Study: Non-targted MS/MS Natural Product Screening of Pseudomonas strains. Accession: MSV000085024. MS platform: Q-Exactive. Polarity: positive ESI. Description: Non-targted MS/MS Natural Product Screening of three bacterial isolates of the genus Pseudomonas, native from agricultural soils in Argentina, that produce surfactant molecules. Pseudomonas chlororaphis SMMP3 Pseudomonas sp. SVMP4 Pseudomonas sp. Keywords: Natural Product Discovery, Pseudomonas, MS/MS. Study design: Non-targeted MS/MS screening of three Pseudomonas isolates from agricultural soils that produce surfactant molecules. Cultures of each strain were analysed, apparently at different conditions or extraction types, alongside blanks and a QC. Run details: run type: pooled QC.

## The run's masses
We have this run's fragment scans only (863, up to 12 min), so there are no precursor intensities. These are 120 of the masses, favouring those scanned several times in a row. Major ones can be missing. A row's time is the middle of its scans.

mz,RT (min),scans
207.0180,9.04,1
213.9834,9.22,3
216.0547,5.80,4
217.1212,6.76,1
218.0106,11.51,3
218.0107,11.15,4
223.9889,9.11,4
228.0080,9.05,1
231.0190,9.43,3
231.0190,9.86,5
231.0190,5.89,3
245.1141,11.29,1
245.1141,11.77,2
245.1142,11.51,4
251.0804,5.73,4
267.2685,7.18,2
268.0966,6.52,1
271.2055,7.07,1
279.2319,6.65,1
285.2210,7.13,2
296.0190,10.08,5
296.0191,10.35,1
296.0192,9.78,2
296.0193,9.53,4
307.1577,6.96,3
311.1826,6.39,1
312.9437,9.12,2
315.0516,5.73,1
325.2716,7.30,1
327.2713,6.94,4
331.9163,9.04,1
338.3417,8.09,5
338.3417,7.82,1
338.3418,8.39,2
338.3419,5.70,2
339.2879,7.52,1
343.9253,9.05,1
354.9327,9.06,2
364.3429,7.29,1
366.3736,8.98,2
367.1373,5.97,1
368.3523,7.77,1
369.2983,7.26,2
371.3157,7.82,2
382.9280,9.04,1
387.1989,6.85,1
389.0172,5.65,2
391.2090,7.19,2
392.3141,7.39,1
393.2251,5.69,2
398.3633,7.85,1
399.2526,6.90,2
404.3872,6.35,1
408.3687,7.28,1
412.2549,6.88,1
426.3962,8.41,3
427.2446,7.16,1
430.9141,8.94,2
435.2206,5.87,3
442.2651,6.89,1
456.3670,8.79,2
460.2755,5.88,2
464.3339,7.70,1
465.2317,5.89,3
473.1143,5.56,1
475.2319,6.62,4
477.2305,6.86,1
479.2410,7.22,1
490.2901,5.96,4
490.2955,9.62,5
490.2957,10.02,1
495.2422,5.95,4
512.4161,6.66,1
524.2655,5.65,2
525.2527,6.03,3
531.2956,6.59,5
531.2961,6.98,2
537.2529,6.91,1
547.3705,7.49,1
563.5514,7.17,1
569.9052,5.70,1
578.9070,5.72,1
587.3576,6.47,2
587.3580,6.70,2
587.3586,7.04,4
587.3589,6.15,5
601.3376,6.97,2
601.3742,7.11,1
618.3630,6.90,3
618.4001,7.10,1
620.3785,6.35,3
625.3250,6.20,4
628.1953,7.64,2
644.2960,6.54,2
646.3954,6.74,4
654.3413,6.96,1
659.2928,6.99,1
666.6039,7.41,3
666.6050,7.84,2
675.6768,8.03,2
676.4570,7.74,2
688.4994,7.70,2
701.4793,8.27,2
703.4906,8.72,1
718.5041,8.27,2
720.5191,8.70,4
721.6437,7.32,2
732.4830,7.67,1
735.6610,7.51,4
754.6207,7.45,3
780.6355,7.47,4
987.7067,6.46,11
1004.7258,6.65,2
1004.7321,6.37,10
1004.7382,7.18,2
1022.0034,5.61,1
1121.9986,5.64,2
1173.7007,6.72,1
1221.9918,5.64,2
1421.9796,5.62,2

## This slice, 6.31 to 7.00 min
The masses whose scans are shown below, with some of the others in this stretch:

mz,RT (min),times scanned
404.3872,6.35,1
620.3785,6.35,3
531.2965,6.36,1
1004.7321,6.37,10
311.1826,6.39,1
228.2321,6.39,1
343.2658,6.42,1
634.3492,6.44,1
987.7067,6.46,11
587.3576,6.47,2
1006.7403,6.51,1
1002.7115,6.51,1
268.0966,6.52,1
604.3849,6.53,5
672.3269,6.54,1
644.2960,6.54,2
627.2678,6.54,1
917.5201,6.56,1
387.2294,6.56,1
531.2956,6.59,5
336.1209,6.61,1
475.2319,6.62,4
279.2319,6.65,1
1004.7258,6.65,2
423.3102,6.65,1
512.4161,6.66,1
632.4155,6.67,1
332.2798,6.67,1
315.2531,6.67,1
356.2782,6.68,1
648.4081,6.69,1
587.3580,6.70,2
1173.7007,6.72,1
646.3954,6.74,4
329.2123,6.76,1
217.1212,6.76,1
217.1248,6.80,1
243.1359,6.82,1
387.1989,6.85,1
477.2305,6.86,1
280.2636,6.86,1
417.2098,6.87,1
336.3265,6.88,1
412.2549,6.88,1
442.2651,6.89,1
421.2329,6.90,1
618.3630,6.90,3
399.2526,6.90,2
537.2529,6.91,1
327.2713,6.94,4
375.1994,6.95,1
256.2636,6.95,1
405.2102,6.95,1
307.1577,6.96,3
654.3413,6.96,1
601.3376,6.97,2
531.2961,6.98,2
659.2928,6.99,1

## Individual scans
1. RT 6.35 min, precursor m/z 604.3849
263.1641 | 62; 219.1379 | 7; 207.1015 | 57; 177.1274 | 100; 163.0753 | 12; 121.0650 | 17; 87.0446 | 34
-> [M+NH4]+ of C34H50O8; best candidate, uncertain: Cc1cc(CCC(=O)OCCOCCOCCOC(=O)CCc2cc(C)c(O)c(C(C)(C)C)c2)cc(C(C)(C)C)c1O. Confidence 0.66. Class: Benzene and substituted derivatives.
Candidates for C34H50O8 [M+NH4]+, with the chance of each: Cc1cc(CCC(=O)OCCOCCOCCOC(=O)CCc2cc(C)c(O)c(C(C)(C)C)c2)cc(C(C)(C)C)c1O 0.66 | something else 0.34
Fragment ions: 263.1641 C16H23O3+ | 219.1379 C14H19O2+ | 207.1015 C12H15O3+ | 177.1274 C12H17O+ | 163.0753 C10H11O2+ | 121.0650 C8H9O+ | 87.0446 C4H7O2+

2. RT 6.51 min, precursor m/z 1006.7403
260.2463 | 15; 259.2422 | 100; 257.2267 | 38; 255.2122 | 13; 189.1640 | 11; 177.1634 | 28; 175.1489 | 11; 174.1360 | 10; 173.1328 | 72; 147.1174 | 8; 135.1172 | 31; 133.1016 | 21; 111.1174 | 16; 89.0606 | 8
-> Fragments with one fitting formula: 173.1328 C13H17+, 147.1174 C11H15+, 135.1172 C10H15+, 133.1016 C10H13+, 111.1174 C8H15+, 89.0606 C4H9O2+.

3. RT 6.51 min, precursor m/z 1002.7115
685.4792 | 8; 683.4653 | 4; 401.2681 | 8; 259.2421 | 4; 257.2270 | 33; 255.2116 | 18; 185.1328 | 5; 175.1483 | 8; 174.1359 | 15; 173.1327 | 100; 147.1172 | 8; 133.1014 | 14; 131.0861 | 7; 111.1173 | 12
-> Fragments with one fitting formula: 173.1327 C13H17+, 147.1172 C11H15+, 133.1014 C10H13+, 131.0861 C10H11+, 111.1173 C8H15+.

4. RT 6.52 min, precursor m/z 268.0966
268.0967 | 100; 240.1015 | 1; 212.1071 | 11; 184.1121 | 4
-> Ion formula C16H14NO3+; adduct and structure open. Confidence 1.00. Class: Coumarins and derivatives.
Fragment ions: 268.0967 C16H14NO3+ precursor | 212.1071 C14H14NO+ | 184.1121 C13H14N+

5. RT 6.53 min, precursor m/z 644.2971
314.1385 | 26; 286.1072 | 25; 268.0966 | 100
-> Ion formula C36H42N3O8+; adduct and structure open. This ion alone may not settle the call. Confidence 0.93.
Fragment ions: 314.1385 C18H20NO4+ | 286.1072 C16H16NO4+ | 268.0966 C16H14NO3+

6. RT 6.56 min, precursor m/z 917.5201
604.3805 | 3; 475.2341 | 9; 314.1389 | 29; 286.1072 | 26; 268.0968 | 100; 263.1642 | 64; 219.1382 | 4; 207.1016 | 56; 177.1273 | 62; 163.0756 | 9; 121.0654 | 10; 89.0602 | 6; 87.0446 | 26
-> Fragments with one fitting formula: 121.0654 C8H9O+, 89.0602 C4H9O2+, 87.0446 C4H7O2+.

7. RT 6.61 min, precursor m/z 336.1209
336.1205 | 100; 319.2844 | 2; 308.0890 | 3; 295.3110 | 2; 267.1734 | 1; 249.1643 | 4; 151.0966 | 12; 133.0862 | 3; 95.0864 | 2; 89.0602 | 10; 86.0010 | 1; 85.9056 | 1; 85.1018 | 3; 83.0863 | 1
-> Tentative composition C18H19NNaO4+. Confidence 0.51.
Fragment ions: 336.1205 C18H19NNaO4+ precursor | 308.0890 C16H15NNaO4+ | 95.0864 C7H11+ | 86.0010 C4HNNa+ | 85.1018 C6H13+ | 83.0863 C6H11+

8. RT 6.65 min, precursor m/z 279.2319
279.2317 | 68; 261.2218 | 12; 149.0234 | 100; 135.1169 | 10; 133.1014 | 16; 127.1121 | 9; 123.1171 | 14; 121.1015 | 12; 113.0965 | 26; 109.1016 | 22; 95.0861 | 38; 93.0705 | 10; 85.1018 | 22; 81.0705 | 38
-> Ion formula C18H31O2+; adduct and structure open. Confidence 1.00. Class: Fatty Acyls.
Fragment ions: 279.2317 C18H31O2+ precursor | 261.2218 C18H29O+ | 135.1169 C10H15+ | 133.1014 C10H13+ | 127.1121 C8H15O+ | 123.1171 C9H15+ | 121.1015 C9H13+ | 113.0965 C7H13O+ | 109.1016 C8H13+ | 95.0861 C7H11+ | 93.0705 C7H9+ | 85.1018 C6H13+ | 81.0705 C6H9+

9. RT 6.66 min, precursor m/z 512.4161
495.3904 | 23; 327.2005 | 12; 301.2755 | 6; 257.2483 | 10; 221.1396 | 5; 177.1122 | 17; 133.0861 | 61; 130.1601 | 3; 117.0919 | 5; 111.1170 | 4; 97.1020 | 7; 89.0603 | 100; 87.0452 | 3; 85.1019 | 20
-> Likely Dodecylheptaglycol, CCCCCCCCCCCCOCCOCCOCCOCCOCCOCCOCCO or a close isomer (C26H54O8, [M+NH4]+). Confidence 0.70. Class: Organooxygen compounds.
Fragment ions: 495.3904 C26H55O8+ | 257.2483 C16H33O2+ | 221.1396 C10H21O5+ | 177.1122 C8H17O4+ | 133.0861 C6H13O3+ | 117.0919 C6H13O2+ | 97.1020 C7H13+ | 89.0603 C4H9O2+ | 85.1019 C6H13+

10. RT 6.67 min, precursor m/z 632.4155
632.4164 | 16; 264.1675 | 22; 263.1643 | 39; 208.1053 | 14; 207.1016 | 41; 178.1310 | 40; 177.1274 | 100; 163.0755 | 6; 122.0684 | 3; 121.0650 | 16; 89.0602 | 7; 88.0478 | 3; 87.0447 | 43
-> C36H58NO8+; most likely C36H54O8 as [M+NH4]+. No structure assigned. Confidence 0.71.
Candidates for C36H54O8 [M+NH4]+, with the chance of each: Cc1cc(CCC(=O)OCCOCCCCOCCOC(=O)CCc2cc(C)c(O)c(C(C)(C)C)c2)cc(C(C)(C)C)c1O (in silico) 0.16 | something else 0.84
Fragment ions: 632.4164 C36H58NO8+ precursor | 263.1643 C16H23O3+ | 207.1016 C12H15O3+ | 177.1274 C12H17O+ | 163.0755 C10H11O2+ | 121.0650 C8H9O+ | 87.0447 C4H7O2+

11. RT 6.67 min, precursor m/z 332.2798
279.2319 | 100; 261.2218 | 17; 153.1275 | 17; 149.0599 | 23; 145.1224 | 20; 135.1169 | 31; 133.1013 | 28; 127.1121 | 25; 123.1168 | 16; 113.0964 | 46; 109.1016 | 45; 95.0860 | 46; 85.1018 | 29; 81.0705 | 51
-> C18H38NO4+; most likely C18H34O4 as [M+NH4]+. No structure assigned. Confidence 0.76.
Fragment ions: 279.2319 C18H31O2+ | 261.2218 C18H29O+ | 153.1275 C10H17O+ | 145.1224 C8H17O2+ | 135.1169 C10H15+ | 133.1013 C10H13+ | 127.1121 C8H15O+ | 123.1168 C9H15+ | 113.0964 C7H13O+ | 109.1016 C8H13+ | 95.0860 C7H11+ | 85.1018 C6H13+ | 81.0705 C6H9+

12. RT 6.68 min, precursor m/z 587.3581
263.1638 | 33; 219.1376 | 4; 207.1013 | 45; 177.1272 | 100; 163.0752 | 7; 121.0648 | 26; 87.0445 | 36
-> [M+H]+ of C34H50O8; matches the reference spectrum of Cc1cc(CCC(=O)OCCOCCOCCOC(=O)CCc2cc(C)c(O)c(C(C)(C)C)c2)cc(C(C)(C)C)c1O.
Fragment ions: 263.1638 C16H23O3+ from *CCOC(=O)CCc1cc(C)c(O)c(C(C)(C)C)c1 | 219.1376 C14H19O2+ from *C(=O)CCc1cc(C)c(O)c(C(C)(C)C)c1 | 207.1013 C12H15O3+ | 177.1272 C12H17O+ from *Cc1cc(C)c(O)c(C(C)(C)C)c1 | 163.0752 C10H11O2+ | 121.0648 C8H9O+ | 87.0445 C4H7O2+

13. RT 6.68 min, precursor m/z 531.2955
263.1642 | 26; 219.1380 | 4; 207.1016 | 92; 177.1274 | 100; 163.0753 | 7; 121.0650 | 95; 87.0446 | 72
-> Likely Cc1cc(CCC(=O)OCCOCCOCCOC(=O)CCc2cc(C)c(O)c(C(C)(C)C)c2)ccc1O (C30H42O8, [M+H]+). Confidence 0.72. Class: Benzene and substituted derivatives.
Candidates for C30H42O8 [M+H]+, with the chance of each: Cc1cc(CCC(=O)OCCOCCOCCOC(=O)CCc2cc(C)c(O)c(C(C)(C)C)c2)ccc1O 0.72 | something else 0.28
Fragment ions: 263.1642 C16H23O3+ from *CCOC(=O)CCc1cc(C)c(O)c(C(C)(C)C)c1 | 219.1380 C14H19O2+ from *C(=O)CCc1cc(C)c(O)c(C(C)(C)C)c1 | 207.1016 C12H15O3+ from *CCOC(=O)CCc1ccc(O)c(C)c1 | 177.1274 C12H17O+ from *Cc1cc(C)c(O)c(C(C)(C)C)c1 | 163.0753 C10H11O2+ from *C(=O)CCc1ccc(O)c(C)c1 | 121.0650 C8H9O+ from *Cc1ccc(O)c(C)c1 | 87.0446 C4H7O2+

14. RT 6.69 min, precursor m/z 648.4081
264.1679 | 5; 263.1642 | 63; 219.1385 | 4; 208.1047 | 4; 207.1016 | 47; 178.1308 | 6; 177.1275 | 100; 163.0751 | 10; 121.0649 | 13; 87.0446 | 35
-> [M+NH4]+ of C36H54O9; best candidate, uncertain: Cc1cc(CCC(=O)OCCOCCOCCOCCOC(=O)CCc2cc(C)c(O)c(C(C)(C)C)c2)cc(C(C)(C)C)c1O. Confidence 0.64. Class: Benzene and substituted derivatives.
Candidates for C36H54O9 [M+NH4]+, with the chance of each: Cc1cc(CCC(=O)OCCOCCOCCOCCOC(=O)CCc2cc(C)c(O)c(C(C)(C)C)c2)cc(C(C)(C)C)c1O 0.64 | something else 0.36
Fragment ions: 263.1642 C16H23O3+ | 207.1016 C12H15O3+ | 177.1275 C12H17O+ | 163.0751 C10H11O2+ | 121.0649 C8H9O+ | 87.0446 C4H7O2+

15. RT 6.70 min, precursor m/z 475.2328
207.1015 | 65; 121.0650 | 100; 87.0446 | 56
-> Tentative composition C26H35O8+. Confidence 0.65.
Candidates for C26H34O8 [M+H]+, with the chance of each: Cc1cc(CCC(=O)OCCOCCOCCOC(=O)CCc2ccc(O)c(C)c2)ccc1O 0.23 | COc1ccc(CCC(=O)OCCOCCOCCOC(=O)CCc2ccc(OC)cc2)cc1 (in silico) 0.05 | something else 0.72
Fragment ions: 207.1015 C12H15O3+ | 121.0650 C8H9O+ | 87.0446 C4H7O2+

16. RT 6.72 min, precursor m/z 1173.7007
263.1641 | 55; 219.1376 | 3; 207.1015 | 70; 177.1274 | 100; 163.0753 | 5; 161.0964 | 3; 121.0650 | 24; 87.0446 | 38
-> Fragments with one fitting formula: 121.0650 C8H9O+, 87.0446 C4H7O2+.

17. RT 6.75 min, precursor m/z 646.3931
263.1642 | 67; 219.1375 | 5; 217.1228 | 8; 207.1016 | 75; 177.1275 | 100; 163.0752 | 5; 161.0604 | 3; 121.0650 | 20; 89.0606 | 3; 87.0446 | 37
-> C36H56NO9+; most likely C36H52O9 as [M+NH4]+. No structure assigned. Confidence 0.84.
Candidates for C36H52O9 [M+NH4]+, with the chance of each: CC(=O)Oc1c(C)cc(CCC(=O)OCCOCCOCCOC(=O)CCc2cc(C)c(O)c(C(C)(C)C)c2)cc1C(C)(C)C (in silico) 0.20 | something else 0.80
Fragment ions: 263.1642 C16H23O3+ | 217.1228 C14H17O2+ | 207.1016 C12H15O3+ | 177.1275 C12H17O+ | 163.0752 C10H11O2+ | 121.0650 C8H9O+ | 87.0446 C4H7O2+

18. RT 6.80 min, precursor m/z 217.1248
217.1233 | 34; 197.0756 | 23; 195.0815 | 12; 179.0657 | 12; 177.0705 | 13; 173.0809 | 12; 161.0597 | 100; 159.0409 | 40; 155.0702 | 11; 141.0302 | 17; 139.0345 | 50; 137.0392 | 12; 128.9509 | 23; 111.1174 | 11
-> Fragments with one fitting formula: 111.1174 C8H15+.

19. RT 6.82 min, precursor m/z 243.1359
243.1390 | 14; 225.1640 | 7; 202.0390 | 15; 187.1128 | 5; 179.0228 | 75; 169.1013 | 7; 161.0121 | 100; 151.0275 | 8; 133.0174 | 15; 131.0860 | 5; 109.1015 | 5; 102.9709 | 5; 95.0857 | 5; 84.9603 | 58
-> Fragments with one fitting formula: 169.1013 C13H13+, 109.1015 C8H13+.

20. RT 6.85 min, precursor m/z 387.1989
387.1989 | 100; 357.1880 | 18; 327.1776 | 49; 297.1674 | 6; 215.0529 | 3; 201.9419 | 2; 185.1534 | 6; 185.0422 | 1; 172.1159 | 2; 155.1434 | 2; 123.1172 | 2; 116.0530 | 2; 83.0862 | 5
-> Tentative composition C17H32NaO8+. Confidence 0.70.
Fragment ions: 387.1989 C17H32NaO8+ precursor | 357.1880 C16H30NaO7+ | 327.1776 C15H28NaO6+ | 297.1674 C14H26NaO5+ | 215.0529 C7H12NaO6+ | 185.1534 C11H21O2+ | 83.0862 C6H11+

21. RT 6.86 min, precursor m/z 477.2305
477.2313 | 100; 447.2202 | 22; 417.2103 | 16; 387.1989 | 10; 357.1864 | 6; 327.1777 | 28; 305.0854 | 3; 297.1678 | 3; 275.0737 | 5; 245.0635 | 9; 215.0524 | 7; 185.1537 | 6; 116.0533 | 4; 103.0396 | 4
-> Tentative composition C20H38NaO11+. Confidence 0.66.
Fragment ions: 477.2313 C20H38NaO11+ precursor | 447.2202 C19H36NaO10+ | 417.2103 C18H34NaO9+ | 387.1989 C17H32NaO8+ | 327.1777 C15H28NaO6+ | 305.0854 C10H18NaO9+ | 297.1678 C14H26NaO5+ | 275.0737 C9H16NaO8+ | 245.0635 C8H14NaO7+ | 215.0524 C7H12NaO6+ | 185.1537 C11H21O2+ | 103.0396 C4H7O3+

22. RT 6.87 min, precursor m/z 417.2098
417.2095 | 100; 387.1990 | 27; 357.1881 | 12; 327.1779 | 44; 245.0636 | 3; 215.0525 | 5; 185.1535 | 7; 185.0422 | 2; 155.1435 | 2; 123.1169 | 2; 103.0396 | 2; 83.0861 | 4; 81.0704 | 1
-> C18H34NaO9+; most likely C18H34O9 as [M+Na]+. No structure assigned. This ion alone may not settle the call. Confidence 0.89.
Fragment ions: 417.2095 C18H34NaO9+ precursor | 387.1990 C17H32NaO8+ | 357.1881 C16H30NaO7+ | 327.1779 C15H28NaO6+ | 245.0636 C8H14NaO7+ | 215.0525 C7H12NaO6+ | 185.1535 C11H21O2+ | 155.1435 C10H19O+ | 83.0861 C6H11+

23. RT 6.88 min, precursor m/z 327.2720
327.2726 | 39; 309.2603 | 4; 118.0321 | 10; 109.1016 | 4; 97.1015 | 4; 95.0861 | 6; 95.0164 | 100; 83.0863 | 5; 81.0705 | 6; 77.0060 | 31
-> Fragments with one fitting formula: 95.0861 C7H11+, 83.0863 C6H11+, 81.0705 C6H9+.

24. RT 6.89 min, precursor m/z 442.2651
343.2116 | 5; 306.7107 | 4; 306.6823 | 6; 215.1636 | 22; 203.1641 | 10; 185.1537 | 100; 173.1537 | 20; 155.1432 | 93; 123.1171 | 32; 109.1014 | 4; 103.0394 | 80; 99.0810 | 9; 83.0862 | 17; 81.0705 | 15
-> C19H40NO10+; most likely C19H36O10 as [M+NH4]+. No structure assigned. Confidence 0.86.
Fragment ions: 343.2116 C18H31O6+ | 203.1641 C11H23O3+ | 185.1537 C11H21O2+ | 173.1537 C10H21O2+ | 155.1432 C10H19O+ | 123.1171 C9H15+ | 109.1014 C8H13+ | 103.0394 C4H7O3+ | 99.0810 C6H11O+ | 83.0862 C6H11+ | 81.0705 C6H9+

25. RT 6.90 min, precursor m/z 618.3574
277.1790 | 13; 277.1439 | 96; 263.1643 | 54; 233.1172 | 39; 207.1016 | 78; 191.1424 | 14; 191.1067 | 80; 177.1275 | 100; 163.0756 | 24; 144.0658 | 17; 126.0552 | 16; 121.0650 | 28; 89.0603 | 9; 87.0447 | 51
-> Fragments with one fitting formula: 144.0658 C6H10NO3+, 126.0552 C6H8NO2+, 121.0650 C8H9O+, 89.0603 C4H9O2+, 87.0447 C4H7O2+.

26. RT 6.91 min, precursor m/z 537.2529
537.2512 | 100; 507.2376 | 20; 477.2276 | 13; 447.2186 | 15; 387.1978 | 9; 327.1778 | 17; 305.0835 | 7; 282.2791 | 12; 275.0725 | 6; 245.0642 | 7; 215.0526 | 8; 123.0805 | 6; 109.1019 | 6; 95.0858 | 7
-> Fragments with one fitting formula: 123.0805 C8H11O+, 109.1019 C8H13+, 95.0858 C7H11+.

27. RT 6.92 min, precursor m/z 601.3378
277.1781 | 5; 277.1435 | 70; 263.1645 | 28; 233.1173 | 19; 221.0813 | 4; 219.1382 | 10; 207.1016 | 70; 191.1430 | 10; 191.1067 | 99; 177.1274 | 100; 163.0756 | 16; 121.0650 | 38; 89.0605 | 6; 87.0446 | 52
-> Ion formula C34H49O9+; adduct and structure open. This ion alone may not settle the call. Confidence 0.91.
Fragment ions: 277.1435 C16H21O4+ | 263.1645 C16H23O3+ | 233.1173 C14H17O3+ | 219.1382 C14H19O2+ | 207.1016 C12H15O3+ | 191.1430 C13H19O+ | 191.1067 C12H15O2+ | 177.1274 C12H17O+ | 163.0756 C10H11O2+ | 121.0650 C8H9O+ | 87.0446 C4H7O2+

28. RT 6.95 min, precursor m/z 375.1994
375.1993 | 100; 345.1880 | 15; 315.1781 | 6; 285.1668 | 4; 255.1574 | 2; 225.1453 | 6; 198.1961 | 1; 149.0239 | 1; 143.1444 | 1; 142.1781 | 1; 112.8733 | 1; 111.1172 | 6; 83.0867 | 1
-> C16H32NaO8+; most likely C16H32O8 as [M+Na]+. No structure assigned. Confidence 0.87.
Fragment ions: 375.1993 C16H32NaO8+ precursor | 345.1880 C15H30NaO7+ | 315.1781 C14H28NaO6+ | 255.1574 C12H24NaO4+ | 149.0239 C8H5O3+ | 143.1444 C9H19O+ | 111.1172 C8H15+ | 83.0867 C6H11+

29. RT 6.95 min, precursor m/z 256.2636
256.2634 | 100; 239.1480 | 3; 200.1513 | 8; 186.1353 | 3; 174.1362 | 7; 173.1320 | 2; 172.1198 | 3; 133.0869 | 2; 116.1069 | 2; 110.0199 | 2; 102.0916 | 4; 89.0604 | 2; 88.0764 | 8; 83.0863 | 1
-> C16H34NO+; most likely C16H33NO as [M+H]+. No structure assigned.

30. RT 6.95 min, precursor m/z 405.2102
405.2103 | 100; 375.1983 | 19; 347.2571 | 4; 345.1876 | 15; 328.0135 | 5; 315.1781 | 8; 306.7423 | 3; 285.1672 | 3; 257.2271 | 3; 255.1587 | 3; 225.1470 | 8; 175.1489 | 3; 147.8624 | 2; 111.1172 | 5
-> Tentative composition C17H34NaO9+.

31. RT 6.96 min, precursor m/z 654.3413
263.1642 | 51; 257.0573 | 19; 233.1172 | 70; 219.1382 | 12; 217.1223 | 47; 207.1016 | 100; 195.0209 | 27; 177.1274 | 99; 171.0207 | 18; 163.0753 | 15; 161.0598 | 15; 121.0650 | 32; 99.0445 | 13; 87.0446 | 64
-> Tentative formulas, best first: C33H53NO10P+ 0.47. Fragments with one fitting formula: 121.0650 C8H9O+, 99.0445 C5H7O2+, 87.0446 C4H7O2+.

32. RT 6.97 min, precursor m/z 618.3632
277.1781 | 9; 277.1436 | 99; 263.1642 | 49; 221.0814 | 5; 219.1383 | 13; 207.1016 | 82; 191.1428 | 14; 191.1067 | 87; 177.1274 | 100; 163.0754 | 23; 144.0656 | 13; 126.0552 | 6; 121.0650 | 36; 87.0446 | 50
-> C34H52NO9+; most likely C34H48O9 as [M+NH4]+. No structure assigned. Confidence 0.93.
Fragment ions: 277.1436 C16H21O4+ | 263.1642 C16H23O3+ | 221.0814 C12H13O4+ | 219.1383 C14H19O2+ | 207.1016 C12H15O3+ | 191.1428 C13H19O+ | 191.1067 C12H15O2+ | 177.1274 C12H17O+ | 163.0754 C10H11O2+ | 121.0650 C8H9O+ | 87.0446 C4H7O2+

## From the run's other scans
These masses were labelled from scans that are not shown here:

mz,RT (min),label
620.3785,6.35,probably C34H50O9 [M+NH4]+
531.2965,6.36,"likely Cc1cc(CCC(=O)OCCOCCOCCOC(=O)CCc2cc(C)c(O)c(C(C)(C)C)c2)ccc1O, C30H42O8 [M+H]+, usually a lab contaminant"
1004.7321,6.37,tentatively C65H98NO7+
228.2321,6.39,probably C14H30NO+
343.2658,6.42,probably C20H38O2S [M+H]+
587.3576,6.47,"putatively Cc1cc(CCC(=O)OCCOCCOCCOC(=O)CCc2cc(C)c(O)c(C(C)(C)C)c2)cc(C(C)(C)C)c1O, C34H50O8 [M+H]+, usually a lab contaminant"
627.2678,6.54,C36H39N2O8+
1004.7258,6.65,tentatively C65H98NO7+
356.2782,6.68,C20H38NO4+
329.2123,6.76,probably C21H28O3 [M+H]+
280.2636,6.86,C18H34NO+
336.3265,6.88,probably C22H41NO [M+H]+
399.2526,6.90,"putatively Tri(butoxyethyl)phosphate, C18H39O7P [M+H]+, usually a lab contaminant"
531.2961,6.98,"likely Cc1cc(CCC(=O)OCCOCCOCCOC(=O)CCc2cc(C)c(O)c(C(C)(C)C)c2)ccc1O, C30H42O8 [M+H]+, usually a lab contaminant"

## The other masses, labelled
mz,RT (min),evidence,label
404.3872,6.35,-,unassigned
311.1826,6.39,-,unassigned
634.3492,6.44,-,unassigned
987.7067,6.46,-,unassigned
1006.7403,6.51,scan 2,unassigned
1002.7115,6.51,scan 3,unassigned
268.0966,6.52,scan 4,C16H14NO3+
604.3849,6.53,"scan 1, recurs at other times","tentatively Cc1cc(CCC(=O)OCCOCCOCCOC(=O)CCc2cc(C)c(O)c(C(C)(C)C)c2)cc(C(C)(C)C)c1O, C34H50O8 [M+NH4]+, usually a lab contaminant (perhaps background, or a peak's tail)"
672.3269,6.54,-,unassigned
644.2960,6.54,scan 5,probably C36H42N3O8+
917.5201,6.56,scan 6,unassigned
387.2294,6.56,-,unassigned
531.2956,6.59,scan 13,"likely Cc1cc(CCC(=O)OCCOCCOCCOC(=O)CCc2cc(C)c(O)c(C(C)(C)C)c2)ccc1O, C30H42O8 [M+H]+, usually a lab contaminant"
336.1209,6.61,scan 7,tentatively C18H19NNaO4+
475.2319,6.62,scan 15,tentatively C26H35O8+
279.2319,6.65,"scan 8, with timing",probably [M+H-2H2O]+ of the molecule that gives 332.2798 (C18H34O4)
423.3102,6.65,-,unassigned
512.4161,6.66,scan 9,"likely Dodecylheptaglycol or an isomer, C26H54O8 [M+NH4]+, usually a lab contaminant"
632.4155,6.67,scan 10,probably C36H54O8 [M+NH4]+
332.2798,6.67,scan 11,probably C18H34O4 [M+NH4]+
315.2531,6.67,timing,probably [M+H]+ of the molecule that gives 332.2798 (C18H34O4)
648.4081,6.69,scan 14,"tentatively Cc1cc(CCC(=O)OCCOCCOCCOCCOC(=O)CCc2cc(C)c(O)c(C(C)(C)C)c2)cc(C(C)(C)C)c1O, C36H54O9 [M+NH4]+, usually a lab contaminant"
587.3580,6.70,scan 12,"putatively Cc1cc(CCC(=O)OCCOCCOCCOC(=O)CCc2cc(C)c(O)c(C(C)(C)C)c2)cc(C(C)(C)C)c1O, C34H50O8 [M+H]+, usually a lab contaminant"
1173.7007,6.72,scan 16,unassigned
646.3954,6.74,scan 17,probably C36H52O9 [M+NH4]+
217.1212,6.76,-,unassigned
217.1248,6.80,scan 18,unassigned
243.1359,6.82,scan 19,unassigned
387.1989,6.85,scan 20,tentatively C17H32NaO8+
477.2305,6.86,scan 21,tentatively C20H38NaO11+
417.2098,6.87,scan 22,probably C18H34O9 [M+Na]+
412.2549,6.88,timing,probably [M+NH4]+ of the molecule that gives 417.2098 (C18H34O9)
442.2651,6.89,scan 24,probably C19H36O10 [M+NH4]+
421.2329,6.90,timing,"probably [M+Na]+ of the molecule that gives 399.2526 (putatively Tri(butoxyethyl)phosphate), usually a lab contaminant"
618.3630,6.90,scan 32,probably C34H48O9 [M+NH4]+
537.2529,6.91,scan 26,unassigned
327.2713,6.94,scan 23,unassigned
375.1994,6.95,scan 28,probably C16H32O8 [M+Na]+
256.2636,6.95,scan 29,probably C16H33NO [M+H]+
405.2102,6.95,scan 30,tentatively C17H34NaO9+
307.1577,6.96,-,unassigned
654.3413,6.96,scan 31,unassigned
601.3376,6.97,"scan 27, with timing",probably [M+H]+ of the molecule that gives 618.3630 (C34H48O9)
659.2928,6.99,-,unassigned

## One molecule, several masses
- At 6.67 min, 3 masses probably come from one molecule, C18H34O4: 332.2798 [M+NH4]+, 315.2531 [M+H]+ and 279.2319 [M+H-2H2O]+.
- At 6.87 min, 2 masses probably come from one molecule, C18H34O9: 417.2098 [M+Na]+ and 412.2549 [M+NH4]+.
- At 6.90 min, 2 masses probably come from one molecule, C34H48O9: 618.3630 [M+NH4]+ and 601.3376 [M+H]+.
- At 6.90 min, 2 masses probably come from one molecule, putatively Tri(butoxyethyl)phosphate (C18H39O7P), usually a lab contaminant: 399.2526 [M+H]+ and 421.2329 [M+Na]+.